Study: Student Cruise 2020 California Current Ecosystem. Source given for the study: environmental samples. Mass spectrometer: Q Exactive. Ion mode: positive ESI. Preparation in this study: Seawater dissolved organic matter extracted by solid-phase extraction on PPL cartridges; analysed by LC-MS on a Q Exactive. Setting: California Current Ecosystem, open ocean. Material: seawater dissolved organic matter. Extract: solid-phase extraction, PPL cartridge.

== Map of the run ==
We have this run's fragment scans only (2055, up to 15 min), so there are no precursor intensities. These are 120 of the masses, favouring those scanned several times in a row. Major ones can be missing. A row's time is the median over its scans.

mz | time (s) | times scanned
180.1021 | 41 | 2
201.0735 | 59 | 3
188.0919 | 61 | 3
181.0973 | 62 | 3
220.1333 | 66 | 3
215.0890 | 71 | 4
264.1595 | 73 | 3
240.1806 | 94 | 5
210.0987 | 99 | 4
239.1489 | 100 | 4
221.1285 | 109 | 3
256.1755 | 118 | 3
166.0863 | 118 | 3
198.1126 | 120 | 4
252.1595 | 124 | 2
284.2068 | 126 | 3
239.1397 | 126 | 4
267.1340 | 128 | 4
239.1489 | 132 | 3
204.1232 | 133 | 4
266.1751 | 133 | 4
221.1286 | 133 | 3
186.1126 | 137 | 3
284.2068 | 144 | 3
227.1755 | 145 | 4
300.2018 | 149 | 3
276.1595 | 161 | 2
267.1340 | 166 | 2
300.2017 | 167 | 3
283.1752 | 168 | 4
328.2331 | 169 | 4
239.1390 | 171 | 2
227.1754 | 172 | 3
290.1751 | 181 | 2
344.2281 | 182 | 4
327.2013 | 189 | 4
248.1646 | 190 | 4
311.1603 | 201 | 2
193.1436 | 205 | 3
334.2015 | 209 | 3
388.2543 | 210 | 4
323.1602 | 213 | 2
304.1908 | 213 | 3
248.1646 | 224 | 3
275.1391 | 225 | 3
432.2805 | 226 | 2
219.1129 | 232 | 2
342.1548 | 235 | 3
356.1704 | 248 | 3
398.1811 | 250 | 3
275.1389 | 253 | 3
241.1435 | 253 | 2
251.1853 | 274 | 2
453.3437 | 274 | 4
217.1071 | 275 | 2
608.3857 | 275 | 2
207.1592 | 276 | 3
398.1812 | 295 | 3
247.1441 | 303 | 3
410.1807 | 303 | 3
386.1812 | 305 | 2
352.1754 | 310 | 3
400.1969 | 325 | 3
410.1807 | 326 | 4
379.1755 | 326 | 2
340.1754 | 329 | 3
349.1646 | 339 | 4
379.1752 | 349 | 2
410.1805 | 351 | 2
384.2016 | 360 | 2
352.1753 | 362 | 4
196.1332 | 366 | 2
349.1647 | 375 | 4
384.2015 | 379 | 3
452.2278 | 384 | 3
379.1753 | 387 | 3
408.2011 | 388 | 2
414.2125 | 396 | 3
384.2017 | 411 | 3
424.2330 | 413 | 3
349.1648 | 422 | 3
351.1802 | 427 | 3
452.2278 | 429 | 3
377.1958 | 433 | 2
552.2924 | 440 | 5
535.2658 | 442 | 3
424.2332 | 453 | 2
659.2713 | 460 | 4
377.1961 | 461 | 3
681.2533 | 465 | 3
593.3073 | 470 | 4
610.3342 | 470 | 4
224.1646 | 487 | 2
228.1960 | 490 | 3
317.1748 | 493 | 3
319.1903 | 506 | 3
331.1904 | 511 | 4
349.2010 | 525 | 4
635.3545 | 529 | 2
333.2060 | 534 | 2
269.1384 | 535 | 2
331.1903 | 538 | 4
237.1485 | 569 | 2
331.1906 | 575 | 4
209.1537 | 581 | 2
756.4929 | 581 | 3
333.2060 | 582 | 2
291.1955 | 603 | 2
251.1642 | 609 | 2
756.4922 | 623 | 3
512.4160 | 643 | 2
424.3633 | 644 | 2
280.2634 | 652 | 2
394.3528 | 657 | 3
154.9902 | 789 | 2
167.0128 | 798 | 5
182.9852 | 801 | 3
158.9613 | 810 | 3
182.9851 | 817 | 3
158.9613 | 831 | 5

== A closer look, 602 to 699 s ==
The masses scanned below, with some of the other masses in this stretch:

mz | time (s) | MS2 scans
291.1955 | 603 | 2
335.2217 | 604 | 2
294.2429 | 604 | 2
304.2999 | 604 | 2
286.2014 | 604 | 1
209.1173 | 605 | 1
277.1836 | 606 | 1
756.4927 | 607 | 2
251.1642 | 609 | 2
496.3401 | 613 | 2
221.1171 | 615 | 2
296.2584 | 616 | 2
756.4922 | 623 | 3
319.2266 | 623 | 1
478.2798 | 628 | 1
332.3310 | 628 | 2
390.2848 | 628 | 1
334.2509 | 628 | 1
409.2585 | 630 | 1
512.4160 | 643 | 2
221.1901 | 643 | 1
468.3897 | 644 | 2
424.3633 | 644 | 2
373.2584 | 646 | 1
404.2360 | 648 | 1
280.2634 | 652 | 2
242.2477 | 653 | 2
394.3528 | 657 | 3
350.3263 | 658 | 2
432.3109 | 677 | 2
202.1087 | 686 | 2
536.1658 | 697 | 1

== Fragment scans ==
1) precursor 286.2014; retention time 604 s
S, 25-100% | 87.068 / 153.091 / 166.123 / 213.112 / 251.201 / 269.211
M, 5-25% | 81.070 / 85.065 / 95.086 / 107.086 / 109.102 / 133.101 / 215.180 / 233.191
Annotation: Ion formula probably C15H28NO4+.
Fragment ions:
- m/z 213.112 C11H17O4+ loss of C4H11N
- m/z 166.123 C10H16NO+ loss of C5H12O3
- m/z 153.091 C9H13O2+ loss of C6H15NO2
- m/z 109.102 C8H13+ loss of C7H15NO4
- m/z 107.086 C8H11+ loss of C7H17NO4
- m/z 95.086 C7H11+ loss of C8H17NO4
- m/z 85.065 C5H9O+
- m/z 81.070 C6H9+

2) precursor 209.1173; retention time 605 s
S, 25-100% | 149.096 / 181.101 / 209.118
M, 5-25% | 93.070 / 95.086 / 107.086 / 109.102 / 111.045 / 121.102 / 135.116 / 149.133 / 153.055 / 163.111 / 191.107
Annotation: Ion formula C12H17O3+; adduct and structure open. This scan alone may not settle the call.
Fragment ions:
- m/z 209.118 C12H17O3+ (precursor)
- m/z 191.107 C12H15O2+ loss of H2O
- m/z 163.111 C11H15O+ loss of CH2O2
- m/z 153.055 C8H9O3+ loss of C4H8
- m/z 149.096 C10H13O+ loss of C2H4O2
- m/z 135.116 C10H15+ loss of C2H2O3
- m/z 111.045 C6H7O2+ loss of C6H10O
- m/z 109.102 C8H13+ loss of C4H4O3
- m/z 107.086 C8H11+ loss of C4H6O3
- m/z 95.086 C7H11+ loss of C5H6O3
- m/z 93.070 C7H9+ loss of C5H8O3

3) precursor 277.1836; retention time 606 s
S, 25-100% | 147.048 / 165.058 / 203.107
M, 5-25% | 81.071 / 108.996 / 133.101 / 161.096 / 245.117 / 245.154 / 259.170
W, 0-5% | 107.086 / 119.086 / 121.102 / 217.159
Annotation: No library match. No formula scored well.

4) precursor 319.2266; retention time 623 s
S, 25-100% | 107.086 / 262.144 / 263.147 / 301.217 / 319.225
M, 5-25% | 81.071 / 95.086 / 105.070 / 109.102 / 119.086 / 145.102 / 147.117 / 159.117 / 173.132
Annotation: Likely formula C20H30O3 ([M+H]+, ion C20H31O3+).
Fragment ions:
- m/z 319.225 C20H31O3+ (precursor)
- m/z 301.217 C20H29O2+ loss of H2O
- m/z 173.132 C13H17+ loss of C7H14O3
- m/z 147.117 C11H15+ loss of C9H16O3
- m/z 119.086 C9H11+
- m/z 109.102 C8H13+
- m/z 107.086 C8H11+
- m/z 105.070 C8H9+
- m/z 95.086 C7H11+
- m/z 81.071 C6H9+

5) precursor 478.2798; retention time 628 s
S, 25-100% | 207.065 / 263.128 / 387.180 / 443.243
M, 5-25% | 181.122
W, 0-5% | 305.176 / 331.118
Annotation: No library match. Tentative formulas, best first: C26H40NO7+, score 0.54. Assuming C26H40NO7+: peaks explained: 443.243 C26H35O6+, 263.128 C15H19O4+, 207.065 C11H11O4+, 181.122 C11H17O2+.

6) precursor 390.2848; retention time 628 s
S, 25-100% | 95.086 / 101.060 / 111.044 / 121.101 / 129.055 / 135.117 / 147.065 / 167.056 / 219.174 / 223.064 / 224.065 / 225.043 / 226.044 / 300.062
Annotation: Ion formula probably C20H40NO6+. This ion alone may not settle the call.
Fragment ions:
- m/z 167.056 C5H11O6+
- m/z 147.065 C6H11O4+
- m/z 135.117 C10H15+
- m/z 129.055 C6H9O3+
- m/z 111.044 C6H7O2+
- m/z 101.060 C5H9O2+
- m/z 95.086 C7H11+

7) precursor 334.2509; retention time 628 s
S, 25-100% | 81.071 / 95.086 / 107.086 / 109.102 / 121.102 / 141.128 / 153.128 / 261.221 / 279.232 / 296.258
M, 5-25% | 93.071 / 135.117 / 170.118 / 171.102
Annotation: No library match. No formula scored well. By mass alone: 170.118 C9H16NO2+, 153.128 C10H17O+, 141.128 C9H17O+, 135.117 C10H15+, 109.102 C8H13+, 107.086 C8H11+, 95.086 C7H11+, 93.071 C7H9+, 81.071 C6H9+.

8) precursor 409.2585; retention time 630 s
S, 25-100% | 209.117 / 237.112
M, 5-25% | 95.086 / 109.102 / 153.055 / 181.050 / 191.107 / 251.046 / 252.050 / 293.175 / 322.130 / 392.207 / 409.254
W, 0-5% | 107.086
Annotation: Likely formula C23H36O6 ([M+H]+, ion C23H37O6+).
Fragment ions:
- m/z 293.175 C17H25O4+ loss of C6H12O2
- m/z 237.112 C13H17O4+ loss of C10H20O2
- m/z 209.117 C12H17O3+
- m/z 191.107 C12H15O2+
- m/z 181.050 C9H9O4+
- m/z 153.055 C8H9O3+
- m/z 109.102 C8H13+
- m/z 107.086 C8H11+
- m/z 95.086 C7H11+

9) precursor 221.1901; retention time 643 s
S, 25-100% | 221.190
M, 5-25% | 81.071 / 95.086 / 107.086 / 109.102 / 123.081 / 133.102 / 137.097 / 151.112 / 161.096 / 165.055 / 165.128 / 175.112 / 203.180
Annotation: Likely formula C15H24O ([M+H]+, ion C15H25O+).
Fragment ions:
- m/z 221.190 C15H25O+ (precursor)
- m/z 203.180 C15H23+ loss of H2O
- m/z 165.128 C11H17O+ loss of C4H8
- m/z 151.112 C10H15O+ loss of C5H10
- m/z 137.097 C9H13O+ loss of C6H12
- m/z 109.102 C8H13+ loss of C7H12O
- m/z 107.086 C8H11+ loss of C7H14O
- m/z 95.086 C7H11+ loss of C8H14O
- m/z 81.071 C6H9+ loss of C9H16O

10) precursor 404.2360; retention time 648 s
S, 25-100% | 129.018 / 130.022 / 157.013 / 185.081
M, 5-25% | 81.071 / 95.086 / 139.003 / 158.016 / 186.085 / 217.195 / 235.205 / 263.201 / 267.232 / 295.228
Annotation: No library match. No formula scored well. By mass alone: 129.018 C5H5O4+, 95.086 C7H11+, 81.071 C6H9+.

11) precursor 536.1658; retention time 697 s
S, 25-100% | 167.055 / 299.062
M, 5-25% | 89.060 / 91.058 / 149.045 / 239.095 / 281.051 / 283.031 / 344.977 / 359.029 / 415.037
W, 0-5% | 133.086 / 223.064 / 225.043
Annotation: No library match. No formula scored well. By mass alone: 149.045 C5H9O5+, 89.060 C4H9O2+.

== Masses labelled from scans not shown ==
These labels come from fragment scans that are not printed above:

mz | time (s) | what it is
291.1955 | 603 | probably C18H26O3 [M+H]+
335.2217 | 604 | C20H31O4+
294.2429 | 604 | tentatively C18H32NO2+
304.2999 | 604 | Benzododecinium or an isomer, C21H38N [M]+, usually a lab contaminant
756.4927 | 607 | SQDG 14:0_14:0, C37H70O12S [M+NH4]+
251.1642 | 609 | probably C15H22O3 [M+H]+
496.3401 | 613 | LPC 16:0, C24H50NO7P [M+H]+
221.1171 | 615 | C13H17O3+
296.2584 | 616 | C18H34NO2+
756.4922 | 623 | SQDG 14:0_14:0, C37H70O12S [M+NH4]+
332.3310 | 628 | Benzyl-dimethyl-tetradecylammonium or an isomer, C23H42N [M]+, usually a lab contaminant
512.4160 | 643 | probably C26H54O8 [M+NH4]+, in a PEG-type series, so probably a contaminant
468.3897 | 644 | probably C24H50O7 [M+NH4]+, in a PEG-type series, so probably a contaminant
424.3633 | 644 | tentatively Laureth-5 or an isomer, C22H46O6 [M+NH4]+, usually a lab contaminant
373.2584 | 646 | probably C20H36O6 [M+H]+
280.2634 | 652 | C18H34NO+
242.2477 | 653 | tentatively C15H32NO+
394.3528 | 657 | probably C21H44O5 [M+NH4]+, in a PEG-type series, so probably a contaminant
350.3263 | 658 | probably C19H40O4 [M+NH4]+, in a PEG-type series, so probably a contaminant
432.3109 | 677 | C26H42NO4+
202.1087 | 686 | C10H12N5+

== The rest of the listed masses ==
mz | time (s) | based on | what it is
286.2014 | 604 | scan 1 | tentatively C15H28NO4+
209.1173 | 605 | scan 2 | probably C12H17O3+
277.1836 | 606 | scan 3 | unknown
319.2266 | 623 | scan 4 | probably C20H30O3 [M+H]+
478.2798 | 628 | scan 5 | unknown
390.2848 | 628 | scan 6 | tentatively C20H40NO6+
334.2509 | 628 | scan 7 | unknown
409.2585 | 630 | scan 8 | probably C23H36O6 [M+H]+
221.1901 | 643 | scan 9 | probably C15H24O [M+H]+
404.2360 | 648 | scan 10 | unknown
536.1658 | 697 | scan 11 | unknown